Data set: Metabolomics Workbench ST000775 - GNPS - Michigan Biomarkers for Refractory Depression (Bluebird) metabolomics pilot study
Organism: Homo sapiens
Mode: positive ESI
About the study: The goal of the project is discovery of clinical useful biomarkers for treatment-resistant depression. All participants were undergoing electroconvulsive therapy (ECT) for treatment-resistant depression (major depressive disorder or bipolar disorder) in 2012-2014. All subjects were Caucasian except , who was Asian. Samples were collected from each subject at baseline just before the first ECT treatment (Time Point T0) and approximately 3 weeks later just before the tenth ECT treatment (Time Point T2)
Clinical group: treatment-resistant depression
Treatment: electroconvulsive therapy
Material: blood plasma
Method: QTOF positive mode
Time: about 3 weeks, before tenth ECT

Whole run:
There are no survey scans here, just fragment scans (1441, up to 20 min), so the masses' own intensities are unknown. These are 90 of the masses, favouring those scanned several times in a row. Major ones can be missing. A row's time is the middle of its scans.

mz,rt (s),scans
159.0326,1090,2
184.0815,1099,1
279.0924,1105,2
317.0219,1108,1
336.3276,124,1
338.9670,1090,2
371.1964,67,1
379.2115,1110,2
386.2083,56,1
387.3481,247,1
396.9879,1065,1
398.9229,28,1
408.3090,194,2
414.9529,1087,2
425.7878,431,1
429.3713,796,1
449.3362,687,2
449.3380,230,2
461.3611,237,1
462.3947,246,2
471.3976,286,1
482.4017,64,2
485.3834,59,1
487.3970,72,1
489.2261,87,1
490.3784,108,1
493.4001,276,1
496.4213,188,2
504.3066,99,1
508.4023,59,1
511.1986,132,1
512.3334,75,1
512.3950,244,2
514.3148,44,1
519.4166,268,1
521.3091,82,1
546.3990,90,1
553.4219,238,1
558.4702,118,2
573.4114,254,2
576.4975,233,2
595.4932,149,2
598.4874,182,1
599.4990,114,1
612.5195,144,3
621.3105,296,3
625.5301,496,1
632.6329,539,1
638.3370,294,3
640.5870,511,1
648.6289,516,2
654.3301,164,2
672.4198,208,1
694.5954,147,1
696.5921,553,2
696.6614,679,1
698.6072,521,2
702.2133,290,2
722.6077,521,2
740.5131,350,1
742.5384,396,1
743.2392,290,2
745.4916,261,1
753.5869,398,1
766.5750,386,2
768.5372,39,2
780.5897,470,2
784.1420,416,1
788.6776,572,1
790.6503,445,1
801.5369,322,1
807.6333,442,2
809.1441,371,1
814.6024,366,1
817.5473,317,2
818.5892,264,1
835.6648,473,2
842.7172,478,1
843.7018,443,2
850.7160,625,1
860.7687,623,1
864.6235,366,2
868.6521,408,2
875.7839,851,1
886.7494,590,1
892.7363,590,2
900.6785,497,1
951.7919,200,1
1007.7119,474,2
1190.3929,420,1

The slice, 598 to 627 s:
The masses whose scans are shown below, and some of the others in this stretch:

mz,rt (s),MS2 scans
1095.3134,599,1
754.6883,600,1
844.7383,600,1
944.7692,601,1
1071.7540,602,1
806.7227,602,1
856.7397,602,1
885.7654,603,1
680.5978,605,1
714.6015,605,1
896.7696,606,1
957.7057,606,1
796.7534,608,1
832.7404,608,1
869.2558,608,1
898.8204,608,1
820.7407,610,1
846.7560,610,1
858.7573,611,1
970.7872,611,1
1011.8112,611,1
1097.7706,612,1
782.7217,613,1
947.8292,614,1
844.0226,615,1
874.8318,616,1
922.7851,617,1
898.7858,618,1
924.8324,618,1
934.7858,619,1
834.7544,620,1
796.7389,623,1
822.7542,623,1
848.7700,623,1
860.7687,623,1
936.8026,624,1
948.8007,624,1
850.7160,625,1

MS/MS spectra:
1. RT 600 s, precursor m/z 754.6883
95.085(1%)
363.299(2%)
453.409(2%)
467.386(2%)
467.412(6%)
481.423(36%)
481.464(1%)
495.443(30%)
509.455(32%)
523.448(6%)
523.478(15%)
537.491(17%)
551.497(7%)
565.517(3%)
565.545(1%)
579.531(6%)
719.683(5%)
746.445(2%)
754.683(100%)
[M+NH4]+ of TG 43:0, C46H88O6 (rule-based lipid annotation). Only the total of carbons and double bonds is known.
Peak assignments:
467.412: C29H55O4+
495.443: C31H59O4+
509.455: C32H61O4+
537.491: C34H65O4+

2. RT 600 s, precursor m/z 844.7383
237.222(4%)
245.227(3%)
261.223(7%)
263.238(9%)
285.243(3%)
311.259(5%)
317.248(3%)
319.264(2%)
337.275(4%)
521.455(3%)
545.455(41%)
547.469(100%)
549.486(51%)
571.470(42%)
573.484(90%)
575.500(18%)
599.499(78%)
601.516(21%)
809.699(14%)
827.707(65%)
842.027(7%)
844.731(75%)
The ion is best explained as C53H98NO6+.
Peak assignments:
261.223: C18H29O+
263.238: C18H31O+
311.259: C19H35O3+
337.275: C21H37O3+
545.455: C35H61O4+
549.486: C35H65O4+
571.470: C37H63O4+
809.699: C53H93O5+ loss of H2O + NH3

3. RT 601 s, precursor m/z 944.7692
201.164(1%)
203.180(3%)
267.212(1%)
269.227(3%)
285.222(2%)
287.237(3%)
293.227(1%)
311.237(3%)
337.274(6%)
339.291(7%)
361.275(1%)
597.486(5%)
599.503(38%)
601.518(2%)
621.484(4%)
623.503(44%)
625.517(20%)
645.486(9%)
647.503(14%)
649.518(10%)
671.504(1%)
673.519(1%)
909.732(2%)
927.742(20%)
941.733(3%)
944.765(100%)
[M+NH4]+ of TG 58:10, C61H98O6 (rule-based lipid annotation).
Peak assignments:
203.180: C15H23+
269.227: C20H29+
285.222: C20H29O+
287.237: C20H31O+
311.237: C22H31O+
337.274: C21H37O3+
339.291: C21H39O3+
597.486: C39H65O4+
599.503: C39H67O4+
623.503: C41H67O4+
625.517: C41H69O4+
645.486: C43H65O4+
647.503: C43H67O4+
649.518: C43H69O4+
909.732: C61H97O5+ loss of H2O + NH3
927.742: C61H99O6+ loss of NH3
944.765: C61H102NO6+ (precursor)

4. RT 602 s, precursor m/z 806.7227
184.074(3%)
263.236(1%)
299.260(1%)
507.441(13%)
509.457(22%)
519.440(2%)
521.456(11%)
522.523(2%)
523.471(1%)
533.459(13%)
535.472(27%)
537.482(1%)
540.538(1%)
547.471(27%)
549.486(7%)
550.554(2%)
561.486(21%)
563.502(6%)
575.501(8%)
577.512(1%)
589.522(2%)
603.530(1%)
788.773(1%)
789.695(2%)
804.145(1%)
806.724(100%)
Lipid: TG 47:2 (C50H92O6, [M+NH4]+).
Peak assignments:
507.441: C32H59O4+
509.457: C32H61O4+
519.440: C33H59O4+
521.456: C33H61O4+
522.523: C34H68NO2+
533.459: C34H61O4+
535.472: C34H63O4+
547.471: C35H63O4+
549.486: C35H65O4+
550.554: C36H72NO2+
561.486: C36H65O4+
563.502: C36H67O4+
575.501: C37H67O4+
589.522: C38H69O4+
789.695: C50H93O6+ loss of NH3
806.724: C50H96NO6+ (precursor)

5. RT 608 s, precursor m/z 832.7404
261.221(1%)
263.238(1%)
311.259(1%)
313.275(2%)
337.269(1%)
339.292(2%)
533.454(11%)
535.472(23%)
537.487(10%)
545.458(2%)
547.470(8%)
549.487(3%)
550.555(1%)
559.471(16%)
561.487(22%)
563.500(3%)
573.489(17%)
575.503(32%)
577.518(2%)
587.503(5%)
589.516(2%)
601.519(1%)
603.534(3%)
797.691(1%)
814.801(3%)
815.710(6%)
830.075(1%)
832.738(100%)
Lipid: TG 49:3 (C52H94O6, [M+NH4]+).
Peak assignments:
311.259: C19H35O3+
313.275: C19H37O3+
339.292: C21H39O3+
535.472: C34H63O4+
537.487: C34H65O4+
545.458: C35H61O4+
549.487: C35H65O4+
550.555: C36H72NO2+
559.471: C36H63O4+
561.487: C36H65O4+
573.489: C37H65O4+
575.503: C37H67O4+
577.518: C37H69O4+
587.503: C38H67O4+
603.534: C39H71O4+
815.710: C52H95O6+ loss of NH3
832.738: C52H98NO6+ (precursor)

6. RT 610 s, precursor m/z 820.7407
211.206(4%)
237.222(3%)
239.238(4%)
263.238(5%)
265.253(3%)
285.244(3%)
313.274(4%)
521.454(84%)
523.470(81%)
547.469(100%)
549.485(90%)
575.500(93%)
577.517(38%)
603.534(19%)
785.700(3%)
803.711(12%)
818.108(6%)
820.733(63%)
Level 3: TG 48:2 | C51H94O6 | [M+NH4]+. Sum composition; the individual chains are not resolved.
Peak assignments:
263.238: C18H31O+
577.517: C37H69O4+
603.534: C39H71O4+
803.711: C51H95O6+ loss of NH3
820.733: C51H98NO6+ (precursor)

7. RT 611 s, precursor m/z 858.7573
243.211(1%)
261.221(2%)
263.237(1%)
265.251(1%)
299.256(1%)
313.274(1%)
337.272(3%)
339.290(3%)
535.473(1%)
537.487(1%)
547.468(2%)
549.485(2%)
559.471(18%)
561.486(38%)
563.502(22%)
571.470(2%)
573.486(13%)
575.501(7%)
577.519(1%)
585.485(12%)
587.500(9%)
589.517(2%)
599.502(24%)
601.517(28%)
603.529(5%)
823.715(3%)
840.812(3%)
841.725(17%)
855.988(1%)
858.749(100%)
[M+NH4]+ of TG 51:4, C54H96O6 (rule-based lipid annotation).
Peak assignments:
261.221: C18H29O+
339.290: C21H39O3+
559.471: C36H63O4+
561.486: C36H65O4+
563.502: C36H67O4+
571.470: C37H63O4+
573.486: C37H65O4+
589.517: C38H69O4+
599.502: C39H67O4+
601.517: C39H69O4+
823.715: C54H95O5+ loss of H2O + NH3
841.725: C54H97O6+ loss of NH3
858.749: C54H100NO6+ (precursor)

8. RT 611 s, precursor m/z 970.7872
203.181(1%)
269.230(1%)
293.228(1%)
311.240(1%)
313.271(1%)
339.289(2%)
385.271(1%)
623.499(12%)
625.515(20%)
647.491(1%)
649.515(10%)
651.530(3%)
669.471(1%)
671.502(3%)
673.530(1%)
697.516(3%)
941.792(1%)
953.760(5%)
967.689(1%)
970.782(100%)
Lipid: TG 60:11 (C63H100O6, [M+NH4]+).
Peak assignments:
339.289: C21H39O3+
671.502: C45H67O4+
953.760: C63H101O6+ loss of NH3
970.782: C63H104NO6+ (precursor)

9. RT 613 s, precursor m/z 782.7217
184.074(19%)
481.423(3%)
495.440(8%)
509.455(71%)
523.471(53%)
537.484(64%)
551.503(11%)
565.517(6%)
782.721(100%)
Lipid: TG 45:0 (C48H92O6, [M+NH4]+).
Peak assignments:
495.440: C31H59O4+
509.455: C32H61O4+
523.471: C33H63O4+
551.503: C35H67O4+
565.517: C36H69O4+
782.721: C48H96NO6+ (precursor)

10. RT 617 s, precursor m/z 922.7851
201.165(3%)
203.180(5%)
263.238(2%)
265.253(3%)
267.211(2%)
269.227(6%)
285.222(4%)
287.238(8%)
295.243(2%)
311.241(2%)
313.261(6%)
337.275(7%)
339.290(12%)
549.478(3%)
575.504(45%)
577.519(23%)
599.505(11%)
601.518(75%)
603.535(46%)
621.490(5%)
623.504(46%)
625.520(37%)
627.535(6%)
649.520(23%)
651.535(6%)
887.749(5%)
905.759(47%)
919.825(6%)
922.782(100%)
[M+NH4]+ of TG 56:7, C59H100O6 (rule-based lipid annotation).
Peak assignments:
203.180: C15H23+
269.227: C20H29+
285.222: C20H29O+
287.238: C20H31O+
337.275: C21H37O3+
339.290: C21H39O3+
575.504: C37H67O4+
577.519: C37H69O4+
599.505: C39H67O4+
601.518: C39H69O4+
603.535: C39H71O4+
621.490: C41H65O4+
623.504: C41H67O4+
625.520: C41H69O4+
627.535: C41H71O4+
649.520: C43H69O4+
651.535: C43H71O4+
887.749: C59H99O5+ loss of H2O + NH3
905.759: C59H101O6+ loss of NH3
922.782: C59H104NO6+ (precursor)

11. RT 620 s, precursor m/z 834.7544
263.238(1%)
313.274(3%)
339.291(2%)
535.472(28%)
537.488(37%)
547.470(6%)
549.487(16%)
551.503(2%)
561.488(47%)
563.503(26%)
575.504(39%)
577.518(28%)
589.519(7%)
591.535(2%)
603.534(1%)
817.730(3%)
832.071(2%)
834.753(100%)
triacylglycerol; TG 49:2; C52H96O6; [M+NH4]+. Only the total of carbons and double bonds is known.
Peak assignments:
313.274: C19H37O3+
535.472: C34H63O4+
537.488: C34H65O4+
547.470: C35H63O4+
549.487: C35H65O4+
551.503: C35H67O4+
561.488: C36H65O4+
563.503: C36H67O4+
575.504: C37H67O4+
577.518: C37H69O4+
589.519: C38H69O4+
817.730: C52H97O6+ loss of NH3
834.753: C52H100NO6+ (precursor)

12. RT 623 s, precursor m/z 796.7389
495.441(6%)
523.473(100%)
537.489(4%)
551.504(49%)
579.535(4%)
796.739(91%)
Level 3: TG 46:0 | C49H94O6 | [M+NH4]+.
Peak assignments:
495.441: C31H59O4+
523.473: C33H63O4+
551.504: C35H67O4+
579.535: C37H71O4+
796.739: C49H98NO6+ (precursor)

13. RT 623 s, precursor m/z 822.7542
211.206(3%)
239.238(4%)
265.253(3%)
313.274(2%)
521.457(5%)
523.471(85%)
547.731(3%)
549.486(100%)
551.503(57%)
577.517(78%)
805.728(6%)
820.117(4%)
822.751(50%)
[M+NH4]+ of TG 48:1, C51H96O6 (rule-based lipid annotation).
Peak assignments:
239.238: C16H31O+
521.457: C33H61O4+
523.471: C33H63O4+
549.486: C35H65O4+
551.503: C35H67O4+
577.517: C37H69O4+
805.728: C51H97O6+ loss of NH3
822.751: C51H100NO6+ (precursor)

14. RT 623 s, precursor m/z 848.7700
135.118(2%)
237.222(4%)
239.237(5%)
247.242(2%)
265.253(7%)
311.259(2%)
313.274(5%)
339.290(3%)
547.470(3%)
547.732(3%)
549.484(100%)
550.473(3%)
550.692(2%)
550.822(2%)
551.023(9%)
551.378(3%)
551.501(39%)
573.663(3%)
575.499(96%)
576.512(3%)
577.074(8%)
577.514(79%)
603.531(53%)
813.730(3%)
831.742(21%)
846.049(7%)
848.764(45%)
Level 3: TG 50:2 | C53H98O6 | [M+NH4]+.
Peak assignments:
237.222: C16H29O+
239.237: C16H31O+
265.253: C18H33O+
313.274: C19H37O3+
831.742: C53H99O6+ loss of NH3
848.764: C53H102NO6+ (precursor)

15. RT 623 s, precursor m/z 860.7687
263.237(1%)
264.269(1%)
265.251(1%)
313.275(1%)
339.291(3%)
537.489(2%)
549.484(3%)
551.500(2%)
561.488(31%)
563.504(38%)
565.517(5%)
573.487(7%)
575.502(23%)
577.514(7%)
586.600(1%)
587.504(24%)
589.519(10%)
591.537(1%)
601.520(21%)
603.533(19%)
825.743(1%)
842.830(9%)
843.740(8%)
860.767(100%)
Lipid: TG 51:3 (C54H98O6, [M+NH4]+).
Peak assignments:
339.291: C21H39O3+
537.489: C34H65O4+
561.488: C36H65O4+
563.504: C36H67O4+
565.517: C36H69O4+
573.487: C37H65O4+
575.502: C37H67O4+
587.504: C38H67O4+
589.519: C38H69O4+
601.520: C39H69O4+
603.533: C39H71O4+
860.767: C54H102NO6+ (precursor)

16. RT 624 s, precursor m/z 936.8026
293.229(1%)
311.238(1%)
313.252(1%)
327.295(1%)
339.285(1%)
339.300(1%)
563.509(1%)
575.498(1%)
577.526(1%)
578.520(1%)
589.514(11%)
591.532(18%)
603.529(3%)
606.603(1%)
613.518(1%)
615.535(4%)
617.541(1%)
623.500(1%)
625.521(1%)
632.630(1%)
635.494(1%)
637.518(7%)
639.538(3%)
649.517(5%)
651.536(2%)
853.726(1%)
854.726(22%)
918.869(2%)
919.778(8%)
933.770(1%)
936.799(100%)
Ion formula C60H106NO6+; adduct and structure open. Class: Glycerolipids.
Peak assignments:
311.238: C22H31O+
613.518: C40H69O4+
615.535: C40H71O4+
625.521: C41H69O4+
637.518: C42H69O4+
639.538: C42H71O4+
649.517: C43H69O4+
651.536: C43H71O4+
853.726: C55H97O6+ loss of C5H9N
854.726: C54H96NO6+ loss of C6H10
919.778: C60H103O6+ loss of NH3
936.799: C60H106NO6+ (precursor)

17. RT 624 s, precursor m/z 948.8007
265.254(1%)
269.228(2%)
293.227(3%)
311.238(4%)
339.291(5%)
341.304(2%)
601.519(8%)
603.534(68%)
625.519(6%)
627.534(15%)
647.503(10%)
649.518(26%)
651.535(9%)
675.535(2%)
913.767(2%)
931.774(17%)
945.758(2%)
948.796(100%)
triacylglycerol; TG 58:8; C61H102O6; [M+NH4]+. Only the total of carbons and double bonds is known.
Peak assignments:
293.227: C22H29+
311.238: C22H31O+
339.291: C21H39O3+
601.519: C39H69O4+
603.534: C39H71O4+
625.519: C41H69O4+
627.534: C41H71O4+
647.503: C43H67O4+
649.518: C43H69O4+
651.535: C43H71O4+
931.774: C61H103O6+ loss of NH3
948.796: C61H106NO6+ (precursor)

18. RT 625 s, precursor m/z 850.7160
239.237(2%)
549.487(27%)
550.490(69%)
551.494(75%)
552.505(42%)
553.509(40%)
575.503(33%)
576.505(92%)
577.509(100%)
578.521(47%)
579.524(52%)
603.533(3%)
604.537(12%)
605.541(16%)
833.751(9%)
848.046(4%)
Best ion formula, uncertain: C49H97NNaO8+. This ion alone may not settle the call.
Peak assignments:
575.503: C35H68NaO4+
577.509: C33H69O7+

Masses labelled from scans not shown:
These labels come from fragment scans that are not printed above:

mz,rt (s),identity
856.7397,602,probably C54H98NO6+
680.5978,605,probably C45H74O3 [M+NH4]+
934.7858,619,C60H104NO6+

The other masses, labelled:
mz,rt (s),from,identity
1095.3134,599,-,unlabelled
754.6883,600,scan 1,"TG 43:0, C46H88O6 [M+NH4]+"
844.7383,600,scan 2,C53H98NO6+
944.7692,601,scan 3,"TG 58:10, C61H98O6 [M+NH4]+"
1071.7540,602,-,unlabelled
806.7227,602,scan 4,"TG 47:2, C50H92O6 [M+NH4]+"
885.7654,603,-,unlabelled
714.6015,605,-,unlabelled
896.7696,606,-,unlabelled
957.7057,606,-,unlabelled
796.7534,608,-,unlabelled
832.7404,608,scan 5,"TG 49:3, C52H94O6 [M+NH4]+"
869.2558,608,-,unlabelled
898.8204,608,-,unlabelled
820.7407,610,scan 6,"TG 48:2, C51H94O6 [M+NH4]+"
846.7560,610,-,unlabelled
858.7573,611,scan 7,"TG 51:4, C54H96O6 [M+NH4]+"
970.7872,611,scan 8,"TG 60:11, C63H100O6 [M+NH4]+"
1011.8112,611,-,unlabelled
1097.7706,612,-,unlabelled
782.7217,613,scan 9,"TG 45:0, C48H92O6 [M+NH4]+"
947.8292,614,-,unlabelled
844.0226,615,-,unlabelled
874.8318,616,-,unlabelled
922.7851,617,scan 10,"TG 56:7, C59H100O6 [M+NH4]+"
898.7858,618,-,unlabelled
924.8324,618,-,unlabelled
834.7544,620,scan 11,"TG 49:2, C52H96O6 [M+NH4]+"
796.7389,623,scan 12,"TG 46:0, C49H94O6 [M+NH4]+"
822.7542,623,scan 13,"TG 48:1, C51H96O6 [M+NH4]+"
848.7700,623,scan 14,"TG 50:2, C53H98O6 [M+NH4]+"
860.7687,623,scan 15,"TG 51:3, C54H98O6 [M+NH4]+"
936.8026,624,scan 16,C60H106NO6+
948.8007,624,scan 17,"TG 58:8, C61H102O6 [M+NH4]+"
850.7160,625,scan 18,tentatively C49H97NNaO8+